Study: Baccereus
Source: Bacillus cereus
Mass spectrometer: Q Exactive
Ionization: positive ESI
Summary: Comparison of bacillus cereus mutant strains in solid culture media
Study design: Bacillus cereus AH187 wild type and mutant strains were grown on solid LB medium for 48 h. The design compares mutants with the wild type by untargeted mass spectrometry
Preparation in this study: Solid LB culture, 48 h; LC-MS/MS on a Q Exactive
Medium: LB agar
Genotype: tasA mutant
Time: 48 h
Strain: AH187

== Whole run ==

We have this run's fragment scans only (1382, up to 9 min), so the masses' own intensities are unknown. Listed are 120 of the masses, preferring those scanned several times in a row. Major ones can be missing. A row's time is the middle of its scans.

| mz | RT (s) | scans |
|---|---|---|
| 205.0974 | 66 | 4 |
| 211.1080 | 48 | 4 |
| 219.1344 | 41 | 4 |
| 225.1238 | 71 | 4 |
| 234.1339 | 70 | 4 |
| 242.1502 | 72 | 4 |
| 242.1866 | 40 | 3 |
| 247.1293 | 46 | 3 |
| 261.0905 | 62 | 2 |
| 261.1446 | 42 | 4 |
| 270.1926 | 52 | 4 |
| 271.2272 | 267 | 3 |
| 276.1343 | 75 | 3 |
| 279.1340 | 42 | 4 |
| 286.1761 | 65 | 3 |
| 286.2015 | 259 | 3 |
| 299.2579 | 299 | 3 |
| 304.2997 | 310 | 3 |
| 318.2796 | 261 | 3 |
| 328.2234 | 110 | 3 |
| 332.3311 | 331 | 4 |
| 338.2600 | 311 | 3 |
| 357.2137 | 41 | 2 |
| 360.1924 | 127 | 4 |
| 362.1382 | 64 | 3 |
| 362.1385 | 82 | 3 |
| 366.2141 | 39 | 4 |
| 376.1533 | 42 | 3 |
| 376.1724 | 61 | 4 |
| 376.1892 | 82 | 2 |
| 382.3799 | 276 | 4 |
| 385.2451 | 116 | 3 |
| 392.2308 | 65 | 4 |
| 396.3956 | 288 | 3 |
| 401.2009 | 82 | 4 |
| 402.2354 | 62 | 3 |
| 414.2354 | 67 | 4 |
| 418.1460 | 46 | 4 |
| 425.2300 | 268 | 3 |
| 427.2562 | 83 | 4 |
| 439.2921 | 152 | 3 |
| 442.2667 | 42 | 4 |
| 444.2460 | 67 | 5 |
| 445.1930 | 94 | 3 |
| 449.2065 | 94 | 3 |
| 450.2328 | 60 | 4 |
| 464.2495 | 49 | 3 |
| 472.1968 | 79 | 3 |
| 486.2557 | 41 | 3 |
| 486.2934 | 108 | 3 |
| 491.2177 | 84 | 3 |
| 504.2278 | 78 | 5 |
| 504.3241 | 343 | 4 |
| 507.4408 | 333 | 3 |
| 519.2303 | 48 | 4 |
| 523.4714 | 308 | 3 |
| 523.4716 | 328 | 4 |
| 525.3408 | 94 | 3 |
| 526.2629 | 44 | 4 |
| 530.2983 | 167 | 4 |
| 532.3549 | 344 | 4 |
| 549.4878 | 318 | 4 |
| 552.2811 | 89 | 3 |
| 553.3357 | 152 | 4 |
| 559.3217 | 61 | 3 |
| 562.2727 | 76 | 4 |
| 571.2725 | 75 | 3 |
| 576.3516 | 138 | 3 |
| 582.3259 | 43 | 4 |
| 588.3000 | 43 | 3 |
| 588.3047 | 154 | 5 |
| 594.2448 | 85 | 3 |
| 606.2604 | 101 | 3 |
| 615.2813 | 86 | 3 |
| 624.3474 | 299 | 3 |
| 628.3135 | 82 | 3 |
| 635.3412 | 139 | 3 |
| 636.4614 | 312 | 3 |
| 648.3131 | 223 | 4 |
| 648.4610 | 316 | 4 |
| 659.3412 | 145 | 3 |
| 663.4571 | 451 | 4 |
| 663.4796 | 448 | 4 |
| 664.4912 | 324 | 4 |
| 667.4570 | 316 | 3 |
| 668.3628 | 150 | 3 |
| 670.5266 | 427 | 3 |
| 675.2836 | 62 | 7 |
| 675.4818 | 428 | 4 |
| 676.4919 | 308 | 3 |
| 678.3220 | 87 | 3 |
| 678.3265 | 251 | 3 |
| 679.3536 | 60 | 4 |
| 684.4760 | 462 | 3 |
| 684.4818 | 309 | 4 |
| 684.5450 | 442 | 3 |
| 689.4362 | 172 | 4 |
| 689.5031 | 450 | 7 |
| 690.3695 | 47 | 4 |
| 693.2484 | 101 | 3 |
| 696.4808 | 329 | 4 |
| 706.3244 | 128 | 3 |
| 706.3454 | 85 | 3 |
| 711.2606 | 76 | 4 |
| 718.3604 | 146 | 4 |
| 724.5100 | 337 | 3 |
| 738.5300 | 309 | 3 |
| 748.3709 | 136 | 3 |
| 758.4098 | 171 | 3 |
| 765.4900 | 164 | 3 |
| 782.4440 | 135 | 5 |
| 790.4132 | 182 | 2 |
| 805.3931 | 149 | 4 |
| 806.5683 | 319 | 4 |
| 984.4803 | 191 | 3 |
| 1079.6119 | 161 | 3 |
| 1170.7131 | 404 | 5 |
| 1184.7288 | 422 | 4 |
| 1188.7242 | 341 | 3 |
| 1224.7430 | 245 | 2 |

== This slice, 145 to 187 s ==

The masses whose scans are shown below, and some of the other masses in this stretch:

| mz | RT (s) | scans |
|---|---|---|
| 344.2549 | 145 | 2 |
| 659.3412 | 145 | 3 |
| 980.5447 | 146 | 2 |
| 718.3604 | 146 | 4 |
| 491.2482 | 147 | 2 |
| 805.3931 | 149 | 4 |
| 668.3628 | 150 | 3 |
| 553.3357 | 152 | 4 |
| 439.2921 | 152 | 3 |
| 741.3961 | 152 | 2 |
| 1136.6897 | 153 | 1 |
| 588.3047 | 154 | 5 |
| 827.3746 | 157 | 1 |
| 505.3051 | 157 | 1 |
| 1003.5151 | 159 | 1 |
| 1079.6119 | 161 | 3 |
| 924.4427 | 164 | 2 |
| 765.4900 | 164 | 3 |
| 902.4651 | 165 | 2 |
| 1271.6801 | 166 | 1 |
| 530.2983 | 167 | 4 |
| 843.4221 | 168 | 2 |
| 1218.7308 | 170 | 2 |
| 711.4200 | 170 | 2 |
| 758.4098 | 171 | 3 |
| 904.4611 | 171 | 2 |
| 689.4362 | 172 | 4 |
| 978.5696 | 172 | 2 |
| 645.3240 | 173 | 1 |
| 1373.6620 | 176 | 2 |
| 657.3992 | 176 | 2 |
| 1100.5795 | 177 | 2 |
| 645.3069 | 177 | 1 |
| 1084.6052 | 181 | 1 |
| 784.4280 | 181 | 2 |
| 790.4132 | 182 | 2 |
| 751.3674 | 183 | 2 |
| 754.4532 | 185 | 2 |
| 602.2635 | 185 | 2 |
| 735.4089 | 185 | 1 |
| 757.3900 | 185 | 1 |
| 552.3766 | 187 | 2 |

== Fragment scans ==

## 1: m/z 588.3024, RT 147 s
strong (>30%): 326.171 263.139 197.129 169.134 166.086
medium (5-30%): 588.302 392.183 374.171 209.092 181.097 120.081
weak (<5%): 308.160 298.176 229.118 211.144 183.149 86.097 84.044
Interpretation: Fragment formulas: 263.139 C14H19N2O3+, 197.129 C10H17N2O2+, 169.134 C9H17N2O+. Likely CC(C)C(NC(=O)C1CCCN1)C(=O)NC(CCC(=O)O)C(=O)N1CCCC1C(=O)NC(Cc1ccccc1)C(=O)O or a close isomer (C29H41N5O8, [M+H]+). Confidence 0.79. Likely class: Polypeptides.

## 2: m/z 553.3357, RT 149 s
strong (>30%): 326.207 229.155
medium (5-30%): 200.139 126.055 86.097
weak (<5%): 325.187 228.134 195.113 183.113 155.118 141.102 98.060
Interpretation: Fragments: 326.207 C16H28N3O4+, 229.155 C11H21N2O3+. Tentatively CCC(C)C(NC(=O)C(N)CC(N)=O)C(=O)N1CCCC1C(=O)N1CCCC1C(=O)NC(CC(C)C)C(=O)O or a related isomer (C26H44N6O7, [M+H]+). Confidence 0.53. Likely class: Polypeptides.

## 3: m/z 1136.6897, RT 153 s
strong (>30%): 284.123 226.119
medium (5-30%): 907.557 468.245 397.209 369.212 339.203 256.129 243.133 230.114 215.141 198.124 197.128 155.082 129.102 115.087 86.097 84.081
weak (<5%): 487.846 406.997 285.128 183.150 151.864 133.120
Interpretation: Fragments with one fitting formula: 155.082 C7H11N2O2+, 129.102 C6H13N2O+, 115.087 C5H11N2O+, 86.097 C5H12N+, 84.081 C5H10N+. Often a marker: 86.097 (leucine or isoleucine immonium), 84.081 (lysine or pipecolate immonium); isomers are possible.

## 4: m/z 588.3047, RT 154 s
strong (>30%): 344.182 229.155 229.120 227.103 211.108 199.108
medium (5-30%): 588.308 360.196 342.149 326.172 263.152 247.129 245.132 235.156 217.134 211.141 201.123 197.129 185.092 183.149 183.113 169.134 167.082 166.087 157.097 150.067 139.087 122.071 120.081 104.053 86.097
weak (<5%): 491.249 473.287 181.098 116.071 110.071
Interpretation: C29H42N5O8+; most likely C29H41N5O8 as [M+H]+. No structure assigned. A better scan would help confirm this. Confidence 0.77.
Ranked candidates for C29H41N5O8 [M+H]+:
- 0.35 CC(C)C(NC(=O)C1CCCN1)C(=O)NC(CCC(=O)O)C(=O)N1CCCC1C(=O)NC(Cc1ccccc1)C(=O)O
- 0.65 something else

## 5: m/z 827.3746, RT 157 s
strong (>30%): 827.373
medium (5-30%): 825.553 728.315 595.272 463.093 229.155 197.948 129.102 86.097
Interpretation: C37H56N8NaO10S+; most likely C37H56N8O10S as [M+Na]+. No structure assigned. This ion alone may not settle the call. Confidence 0.87.

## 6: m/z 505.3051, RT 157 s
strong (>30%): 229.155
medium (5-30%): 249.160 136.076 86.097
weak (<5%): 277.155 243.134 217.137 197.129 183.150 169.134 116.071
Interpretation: Fragments: 249.160 C14H21N2O2+, 229.155 C11H21N2O3+, 136.076 C8H10NO+, 86.097 C5H12N+. Tentatively CCC(C)C(NC(=O)C1CCCN1C(=O)C(NC(=O)C(N)Cc1ccc(O)cc1)C(C)CC)C(=O)O or a related isomer (C26H40N4O6, [M+H]+). Confidence 0.53.
Ranked candidates for C26H40N4O6 [M+H]+:
- 0.38 CCC(C)C(NC(=O)C1CCCN1C(=O)C(NC(=O)C(N)Cc1ccc(O)cc1)C(C)CC)C(=O)O
- 0.03 CCC(C)C(NC(=O)C1CCCN1C(=O)C(CC(C)C)NC(=O)C(N)Cc1ccc(O)cc1)C(=O)O (in silico)
- 0.03 CCC(C)C(NC(=O)C(N)Cc1ccc(O)cc1)C(=O)N1CCCC1C(=O)NC(CC(C)C)C(=O)O (in silico)
- 0.56 something else

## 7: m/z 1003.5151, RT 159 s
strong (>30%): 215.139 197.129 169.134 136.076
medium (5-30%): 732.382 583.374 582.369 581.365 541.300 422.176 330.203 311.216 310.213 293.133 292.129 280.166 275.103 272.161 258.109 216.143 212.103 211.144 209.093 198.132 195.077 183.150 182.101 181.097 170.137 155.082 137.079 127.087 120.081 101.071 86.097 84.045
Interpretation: Ion formula probably C50H69N10O12+. The selected precursor is its M+2 isotope peak. Confidence 0.63.

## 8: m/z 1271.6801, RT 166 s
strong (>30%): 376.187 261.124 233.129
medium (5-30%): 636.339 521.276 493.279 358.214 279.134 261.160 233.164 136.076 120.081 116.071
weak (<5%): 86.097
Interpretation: Fragments with one fitting formula: 136.076 C8H10NO+, 120.081 C8H10N+, 116.071 C5H10NO2+. Often a marker: 136.076 (tyrosine immonium), 120.081 (phenylalanine immonium); isomers are possible.

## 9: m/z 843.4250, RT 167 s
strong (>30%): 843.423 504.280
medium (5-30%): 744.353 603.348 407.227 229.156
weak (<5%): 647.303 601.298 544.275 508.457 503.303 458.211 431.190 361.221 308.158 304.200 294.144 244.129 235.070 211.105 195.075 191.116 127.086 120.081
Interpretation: Assigned ions: 744.353 C33H51N7NaO11+, 229.156 C14H22NaO+. Ion formula probably C38H60N8NaO12+. Confidence 0.58.
Ranked candidates for C38H60N8O12 [M+Na]+:
- 0.10 CC(C)CC(NC(=O)C(NC(=O)C1CCCN1C(=O)C(CCC(=O)O)NC(=O)C1CCC(=O)N1)C(C)C)C(=O)NCC(=O)N1CCCC1C(=O)NC(C(=O)O)C(C)C (in silico)
- 0.90 something else

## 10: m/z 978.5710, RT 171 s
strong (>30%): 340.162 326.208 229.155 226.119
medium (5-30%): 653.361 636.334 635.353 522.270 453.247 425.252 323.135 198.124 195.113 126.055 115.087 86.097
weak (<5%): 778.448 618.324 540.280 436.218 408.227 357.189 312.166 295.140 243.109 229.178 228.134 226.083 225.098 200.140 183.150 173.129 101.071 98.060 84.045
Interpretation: Fragments with one fitting formula: 126.055 C6H8NO2+, 115.087 C5H11N2O+, 86.097 C5H12N+.

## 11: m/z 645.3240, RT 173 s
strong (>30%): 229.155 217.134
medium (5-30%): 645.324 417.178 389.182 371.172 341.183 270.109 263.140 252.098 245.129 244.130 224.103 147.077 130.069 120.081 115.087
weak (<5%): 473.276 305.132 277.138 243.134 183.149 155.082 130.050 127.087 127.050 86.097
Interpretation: Fragments with one fitting formula: 147.077 C5H11N2O3+, 120.081 C8H10N+, 115.087 C5H11N2O+.

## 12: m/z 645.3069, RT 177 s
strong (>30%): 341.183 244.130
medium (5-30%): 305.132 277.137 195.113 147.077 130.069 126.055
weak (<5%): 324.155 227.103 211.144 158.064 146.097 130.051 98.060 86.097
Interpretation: Fragments with one fitting formula: 147.077 C5H11N2O3+, 126.055 C6H8NO2+.

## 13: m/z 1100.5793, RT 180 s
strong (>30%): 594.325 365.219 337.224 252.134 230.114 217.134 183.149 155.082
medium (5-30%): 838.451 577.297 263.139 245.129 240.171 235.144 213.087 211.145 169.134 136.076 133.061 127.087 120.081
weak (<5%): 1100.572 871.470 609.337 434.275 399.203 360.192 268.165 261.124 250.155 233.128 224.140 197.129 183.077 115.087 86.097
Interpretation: Peaks explained: 252.134 C12H18N3O3+, 230.114 C9H16N3O4+, 217.134 C13H17N2O+, 183.149 C10H19N2O+, 155.082 C7H11N2O2+, 136.076 C8H10NO+. Tentatively CCC(C)C(NC(=O)C1CCCN1C(=O)CNC(=O)C1CCCN1C(=O)C(Cc1ccccc1)NC(=O)C1CCCN1C(=O)C(Cc1ccc(O)cc1)NC(=O)C(N)C(C)C)C(=O)N1CCCC1C(=O)NC(CC(N)=O)C(=O)O or a related isomer (C55H77N11O13, [M+H]+). Confidence 0.51. Likely class: Carboxylic acids and derivatives.
Ranked candidates for C55H77N11O13 [M+H]+:
- 0.20 CCC(C)C(NC(=O)C1CCCN1C(=O)CNC(=O)C1CCCN1C(=O)C(Cc1ccccc1)NC(=O)C1CCCN1C(=O)C(Cc1ccc(O)cc1)NC(=O)C(N)C(C)C)C(=O)N1CCCC1C(=O)NC(CC(N)=O)C(=O)O
- 0.80 something else

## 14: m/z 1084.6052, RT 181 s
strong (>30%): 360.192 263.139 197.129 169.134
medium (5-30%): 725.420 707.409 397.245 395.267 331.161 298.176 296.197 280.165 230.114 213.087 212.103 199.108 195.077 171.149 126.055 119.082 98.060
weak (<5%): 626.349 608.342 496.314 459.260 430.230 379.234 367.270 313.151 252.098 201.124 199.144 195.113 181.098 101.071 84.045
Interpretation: Tentatively CC(C)C(NC(=O)C(NC(=O)C1CCCN1C(=O)C(NC(=O)C(CCC(N)=O)NC(=O)C(N)C(C)O)C(C)O)C(C)C)C(=O)NC(C(=O)N1CCCC1C(=O)N1CCCC1C(=O)NC(Cc1ccccc1)C(=O)O)C(C)C or a related isomer (C52H81N11O14, [M+H]+). Confidence 0.51. Likely class: Carboxylic acids and derivatives.
Ranked candidates for C52H81N11O14 [M+H]+:
- 0.35 CC(C)C(NC(=O)C(NC(=O)C1CCCN1C(=O)C(NC(=O)C(CCC(N)=O)NC(=O)C(N)C(C)O)C(C)O)C(C)C)C(=O)NC(C(=O)N1CCCC1C(=O)N1CCCC1C(=O)NC(Cc1ccccc1)C(=O)O)C(C)C
- 0.65 something else

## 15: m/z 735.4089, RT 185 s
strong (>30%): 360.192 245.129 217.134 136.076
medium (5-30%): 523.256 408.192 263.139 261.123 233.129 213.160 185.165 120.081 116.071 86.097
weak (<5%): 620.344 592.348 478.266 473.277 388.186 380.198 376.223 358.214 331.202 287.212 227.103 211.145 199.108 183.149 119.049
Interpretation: Tentatively CC(C)CC(N)C(=O)NC(C(=O)NC(Cc1ccc(O)cc1)C(=O)N1CCCC1C(=O)NC(Cc1ccccc1)C(=O)N1CCCC1C(=O)O)C(C)C or a related isomer (C39H54N6O8, [M+H]+). Confidence 0.51.

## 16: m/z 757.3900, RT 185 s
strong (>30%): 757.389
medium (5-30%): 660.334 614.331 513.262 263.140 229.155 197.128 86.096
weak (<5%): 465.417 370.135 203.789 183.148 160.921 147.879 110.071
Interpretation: Appears at about the same time as scan 15, and the two masses fit one molecule, C39H54N6O8, as [M+H]+ there and [M+Na]+ here. So this ion is probably C39H54N6NaO8+.

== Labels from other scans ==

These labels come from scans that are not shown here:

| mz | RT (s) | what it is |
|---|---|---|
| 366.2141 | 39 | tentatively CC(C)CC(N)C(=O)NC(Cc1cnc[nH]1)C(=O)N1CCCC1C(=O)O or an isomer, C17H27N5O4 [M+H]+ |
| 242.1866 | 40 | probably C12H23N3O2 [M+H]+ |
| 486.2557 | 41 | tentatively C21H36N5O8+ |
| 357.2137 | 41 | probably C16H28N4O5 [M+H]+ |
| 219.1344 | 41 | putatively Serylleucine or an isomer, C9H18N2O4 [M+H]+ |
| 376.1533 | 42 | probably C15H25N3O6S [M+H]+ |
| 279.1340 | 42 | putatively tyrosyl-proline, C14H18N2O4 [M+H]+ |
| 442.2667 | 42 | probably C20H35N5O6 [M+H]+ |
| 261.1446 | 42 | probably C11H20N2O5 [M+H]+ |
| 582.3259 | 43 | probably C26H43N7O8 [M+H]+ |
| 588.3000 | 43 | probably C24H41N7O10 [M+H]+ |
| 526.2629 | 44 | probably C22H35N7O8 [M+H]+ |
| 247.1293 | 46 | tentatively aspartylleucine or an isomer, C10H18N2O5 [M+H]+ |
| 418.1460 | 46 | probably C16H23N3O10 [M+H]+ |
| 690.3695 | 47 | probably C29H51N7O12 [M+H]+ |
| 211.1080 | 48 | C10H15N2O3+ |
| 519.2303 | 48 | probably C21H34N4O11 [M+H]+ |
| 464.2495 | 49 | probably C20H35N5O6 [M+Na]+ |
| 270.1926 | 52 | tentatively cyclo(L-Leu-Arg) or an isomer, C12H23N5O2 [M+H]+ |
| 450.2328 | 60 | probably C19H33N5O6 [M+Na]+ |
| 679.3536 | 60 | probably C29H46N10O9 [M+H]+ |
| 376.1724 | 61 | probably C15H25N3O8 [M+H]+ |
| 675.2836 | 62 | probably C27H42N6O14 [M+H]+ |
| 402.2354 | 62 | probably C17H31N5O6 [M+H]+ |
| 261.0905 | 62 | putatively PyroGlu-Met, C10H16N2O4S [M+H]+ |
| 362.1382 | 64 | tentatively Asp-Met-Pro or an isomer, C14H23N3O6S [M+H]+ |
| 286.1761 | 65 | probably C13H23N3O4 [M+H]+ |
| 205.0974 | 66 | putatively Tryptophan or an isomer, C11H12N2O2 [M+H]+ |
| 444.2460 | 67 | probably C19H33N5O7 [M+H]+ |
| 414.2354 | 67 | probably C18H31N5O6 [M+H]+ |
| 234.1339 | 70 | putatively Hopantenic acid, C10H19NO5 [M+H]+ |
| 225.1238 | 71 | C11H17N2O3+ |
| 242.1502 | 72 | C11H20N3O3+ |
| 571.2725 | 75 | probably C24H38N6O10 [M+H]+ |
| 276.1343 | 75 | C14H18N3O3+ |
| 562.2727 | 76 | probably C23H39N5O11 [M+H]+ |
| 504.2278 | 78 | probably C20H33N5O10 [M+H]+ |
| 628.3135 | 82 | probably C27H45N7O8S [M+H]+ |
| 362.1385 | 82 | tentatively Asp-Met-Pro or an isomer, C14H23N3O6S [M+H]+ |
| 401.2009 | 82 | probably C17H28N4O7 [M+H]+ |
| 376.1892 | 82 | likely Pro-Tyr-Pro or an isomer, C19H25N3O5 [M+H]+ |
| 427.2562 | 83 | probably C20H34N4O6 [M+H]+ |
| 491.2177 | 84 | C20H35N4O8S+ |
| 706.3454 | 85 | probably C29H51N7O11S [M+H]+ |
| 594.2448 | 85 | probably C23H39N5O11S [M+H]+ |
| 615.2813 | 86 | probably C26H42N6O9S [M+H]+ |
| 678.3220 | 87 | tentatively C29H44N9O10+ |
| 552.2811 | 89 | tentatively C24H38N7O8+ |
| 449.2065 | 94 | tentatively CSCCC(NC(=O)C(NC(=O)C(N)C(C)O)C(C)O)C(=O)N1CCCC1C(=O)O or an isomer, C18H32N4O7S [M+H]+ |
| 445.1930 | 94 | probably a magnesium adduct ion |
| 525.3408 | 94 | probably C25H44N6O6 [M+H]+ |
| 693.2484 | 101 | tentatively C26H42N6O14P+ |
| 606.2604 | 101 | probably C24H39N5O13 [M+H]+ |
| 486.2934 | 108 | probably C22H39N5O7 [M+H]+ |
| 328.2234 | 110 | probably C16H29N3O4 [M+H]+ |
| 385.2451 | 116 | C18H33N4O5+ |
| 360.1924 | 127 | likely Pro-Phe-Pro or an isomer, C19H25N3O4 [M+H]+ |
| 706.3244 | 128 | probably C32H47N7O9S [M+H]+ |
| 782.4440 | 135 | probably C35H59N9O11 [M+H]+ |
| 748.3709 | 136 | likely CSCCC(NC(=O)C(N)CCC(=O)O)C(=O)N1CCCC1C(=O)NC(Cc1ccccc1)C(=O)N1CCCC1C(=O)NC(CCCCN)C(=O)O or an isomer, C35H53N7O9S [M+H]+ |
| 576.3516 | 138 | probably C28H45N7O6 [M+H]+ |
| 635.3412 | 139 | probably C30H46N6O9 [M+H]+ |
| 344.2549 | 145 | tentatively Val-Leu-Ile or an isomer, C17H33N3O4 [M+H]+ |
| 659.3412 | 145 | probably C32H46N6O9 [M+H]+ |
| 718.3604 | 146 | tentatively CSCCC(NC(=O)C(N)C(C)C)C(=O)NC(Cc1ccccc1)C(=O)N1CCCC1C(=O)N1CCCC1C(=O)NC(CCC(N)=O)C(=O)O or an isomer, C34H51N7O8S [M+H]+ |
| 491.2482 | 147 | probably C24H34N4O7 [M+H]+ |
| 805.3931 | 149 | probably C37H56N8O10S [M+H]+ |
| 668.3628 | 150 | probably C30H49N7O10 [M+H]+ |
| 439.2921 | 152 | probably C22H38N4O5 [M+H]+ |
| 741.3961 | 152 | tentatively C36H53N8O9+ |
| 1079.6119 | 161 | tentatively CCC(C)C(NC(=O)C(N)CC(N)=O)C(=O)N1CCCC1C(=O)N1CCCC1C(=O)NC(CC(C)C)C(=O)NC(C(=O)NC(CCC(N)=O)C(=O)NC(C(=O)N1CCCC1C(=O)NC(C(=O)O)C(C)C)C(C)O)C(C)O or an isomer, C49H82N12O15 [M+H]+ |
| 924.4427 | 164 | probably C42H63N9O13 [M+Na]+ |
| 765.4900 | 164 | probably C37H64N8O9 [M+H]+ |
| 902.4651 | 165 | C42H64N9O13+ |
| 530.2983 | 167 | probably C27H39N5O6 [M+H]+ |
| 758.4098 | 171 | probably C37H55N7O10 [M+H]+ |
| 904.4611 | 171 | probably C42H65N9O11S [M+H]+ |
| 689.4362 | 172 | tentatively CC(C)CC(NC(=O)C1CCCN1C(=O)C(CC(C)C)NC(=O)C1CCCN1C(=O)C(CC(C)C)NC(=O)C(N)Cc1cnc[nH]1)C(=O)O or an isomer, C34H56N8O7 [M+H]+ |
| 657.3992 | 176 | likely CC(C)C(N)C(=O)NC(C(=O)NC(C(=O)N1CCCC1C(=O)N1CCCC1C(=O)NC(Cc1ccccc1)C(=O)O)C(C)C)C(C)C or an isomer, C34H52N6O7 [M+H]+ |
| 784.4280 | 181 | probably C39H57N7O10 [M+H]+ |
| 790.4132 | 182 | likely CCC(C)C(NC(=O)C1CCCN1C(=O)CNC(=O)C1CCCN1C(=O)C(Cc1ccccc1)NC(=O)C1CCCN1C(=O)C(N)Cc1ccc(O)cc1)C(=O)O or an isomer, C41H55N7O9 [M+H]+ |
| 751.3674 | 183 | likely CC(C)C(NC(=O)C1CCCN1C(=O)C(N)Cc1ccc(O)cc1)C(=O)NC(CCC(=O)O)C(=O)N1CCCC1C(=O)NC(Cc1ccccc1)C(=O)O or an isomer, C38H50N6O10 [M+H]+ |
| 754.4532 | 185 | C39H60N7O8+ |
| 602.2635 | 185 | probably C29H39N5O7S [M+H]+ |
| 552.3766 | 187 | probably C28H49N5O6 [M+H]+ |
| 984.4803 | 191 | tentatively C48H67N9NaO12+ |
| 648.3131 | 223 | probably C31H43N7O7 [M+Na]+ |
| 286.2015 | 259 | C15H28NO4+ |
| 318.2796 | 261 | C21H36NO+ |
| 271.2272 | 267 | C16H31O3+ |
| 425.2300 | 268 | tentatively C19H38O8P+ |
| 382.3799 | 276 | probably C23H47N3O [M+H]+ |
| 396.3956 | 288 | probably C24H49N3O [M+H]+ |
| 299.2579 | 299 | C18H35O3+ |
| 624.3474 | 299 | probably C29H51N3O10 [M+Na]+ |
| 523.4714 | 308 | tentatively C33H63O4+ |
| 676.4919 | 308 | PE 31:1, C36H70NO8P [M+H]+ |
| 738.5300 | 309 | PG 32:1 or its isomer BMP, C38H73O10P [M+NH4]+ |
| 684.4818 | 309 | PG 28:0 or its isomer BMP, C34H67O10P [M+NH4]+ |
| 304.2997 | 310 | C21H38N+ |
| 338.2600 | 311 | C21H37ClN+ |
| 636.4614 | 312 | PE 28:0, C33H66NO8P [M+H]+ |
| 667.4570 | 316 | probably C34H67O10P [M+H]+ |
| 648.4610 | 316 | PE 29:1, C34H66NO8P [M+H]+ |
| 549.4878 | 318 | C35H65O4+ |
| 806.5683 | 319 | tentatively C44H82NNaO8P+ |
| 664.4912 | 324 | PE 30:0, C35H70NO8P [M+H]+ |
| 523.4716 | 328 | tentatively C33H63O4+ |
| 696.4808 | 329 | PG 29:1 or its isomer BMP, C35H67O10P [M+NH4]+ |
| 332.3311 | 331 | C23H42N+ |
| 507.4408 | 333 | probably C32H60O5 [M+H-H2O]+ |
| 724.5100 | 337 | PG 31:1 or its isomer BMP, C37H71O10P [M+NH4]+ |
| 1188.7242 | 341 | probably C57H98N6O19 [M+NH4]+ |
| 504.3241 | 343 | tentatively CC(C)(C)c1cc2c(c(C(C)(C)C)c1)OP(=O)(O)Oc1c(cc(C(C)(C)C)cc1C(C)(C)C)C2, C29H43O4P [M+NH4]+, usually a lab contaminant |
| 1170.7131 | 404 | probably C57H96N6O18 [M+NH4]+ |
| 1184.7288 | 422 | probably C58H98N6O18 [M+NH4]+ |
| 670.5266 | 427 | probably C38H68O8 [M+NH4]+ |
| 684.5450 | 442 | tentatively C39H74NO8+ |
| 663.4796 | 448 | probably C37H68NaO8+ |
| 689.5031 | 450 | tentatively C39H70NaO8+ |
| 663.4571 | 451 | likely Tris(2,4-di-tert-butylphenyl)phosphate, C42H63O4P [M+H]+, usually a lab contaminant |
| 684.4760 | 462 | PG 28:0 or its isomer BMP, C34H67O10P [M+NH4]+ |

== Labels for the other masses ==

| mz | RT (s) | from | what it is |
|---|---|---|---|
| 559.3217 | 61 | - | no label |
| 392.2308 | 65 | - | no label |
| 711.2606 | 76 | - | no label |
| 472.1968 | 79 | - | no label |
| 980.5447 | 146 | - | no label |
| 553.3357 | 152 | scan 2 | tentatively CCC(C)C(NC(=O)C(N)CC(N)=O)C(=O)N1CCCC1C(=O)N1CCCC1C(=O)NC(CC(C)C)C(=O)O or an isomer, C26H44N6O7 [M+H]+ |
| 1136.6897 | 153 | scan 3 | no label |
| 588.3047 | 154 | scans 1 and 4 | likely CC(C)C(NC(=O)C1CCCN1)C(=O)NC(CCC(=O)O)C(=O)N1CCCC1C(=O)NC(Cc1ccccc1)C(=O)O or an isomer, C29H41N5O8 [M+H]+ |
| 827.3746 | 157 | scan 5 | probably C37H56N8O10S [M+Na]+ |
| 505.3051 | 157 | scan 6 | tentatively CCC(C)C(NC(=O)C1CCCN1C(=O)C(NC(=O)C(N)Cc1ccc(O)cc1)C(C)CC)C(=O)O or an isomer, C26H40N4O6 [M+H]+ |
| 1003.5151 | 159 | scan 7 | perhaps an isotope peak of C50H69N10O12+ |
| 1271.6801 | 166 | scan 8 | no label |
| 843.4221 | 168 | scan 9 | tentatively C38H60N8NaO12+ |
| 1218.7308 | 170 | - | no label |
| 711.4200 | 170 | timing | probably [M+Na]+ of the molecule that gives 689.4362 (C34H56N8O7) |
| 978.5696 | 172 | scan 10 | no label |
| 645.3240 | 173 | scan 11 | no label |
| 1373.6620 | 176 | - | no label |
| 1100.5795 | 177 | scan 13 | tentatively CCC(C)C(NC(=O)C1CCCN1C(=O)CNC(=O)C1CCCN1C(=O)C(Cc1ccccc1)NC(=O)C1CCCN1C(=O)C(Cc1ccc(O)cc1)NC(=O)C(N)C(C)C)C(=O)N1CCCC1C(=O)NC(CC(N)=O)C(=O)O or an isomer, C55H77N11O13 [M+H]+ |
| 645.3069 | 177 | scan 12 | no label |
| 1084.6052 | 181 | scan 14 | tentatively CC(C)C(NC(=O)C(NC(=O)C1CCCN1C(=O)C(NC(=O)C(CCC(N)=O)NC(=O)C(N)C(C)O)C(C)O)C(C)C)C(=O)NC(C(=O)N1CCCC1C(=O)N1CCCC1C(=O)NC(Cc1ccccc1)C(=O)O)C(C)C or an isomer, C52H81N11O14 [M+H]+ |
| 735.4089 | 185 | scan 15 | tentatively CC(C)CC(N)C(=O)NC(C(=O)NC(Cc1ccc(O)cc1)C(=O)N1CCCC1C(=O)NC(Cc1ccccc1)C(=O)N1CCCC1C(=O)O)C(C)C or an isomer, C39H54N6O8 [M+H]+ |
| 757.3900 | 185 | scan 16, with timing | probably [M+Na]+ of the molecule that gives 735.4089 (C39H54N6O8) |
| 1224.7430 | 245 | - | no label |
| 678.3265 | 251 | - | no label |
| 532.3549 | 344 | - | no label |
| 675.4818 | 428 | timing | probably [M+Na]+ of the molecule that gives 670.5266 (C38H68O8) |

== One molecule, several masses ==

- At 172 s, 2 masses probably come from one molecule, tentatively CC(C)CC(NC(=O)C1CCCN1C(=O)C(CC(C)C)NC(=O)C1CCCN1C(=O)C(CC(C)C)NC(=O)C(N)Cc1cnc[nH]1)C(=O)O or an isomer (C34H56N8O7): 689.4362 [M+H]+ and 711.4200 [M+Na]+.
- At 185 s, 2 masses probably come from one molecule, tentatively CC(C)CC(N)C(=O)NC(C(=O)NC(Cc1ccc(O)cc1)C(=O)N1CCCC1C(=O)NC(Cc1ccccc1)C(=O)N1CCCC1C(=O)O)C(C)C or an isomer (C39H54N6O8): 735.4089 [M+H]+ and 757.3900 [M+Na]+.
- At 427 s, 2 masses probably come from one molecule, C38H68O8: 670.5266 [M+NH4]+ and 675.4818 [M+Na]+.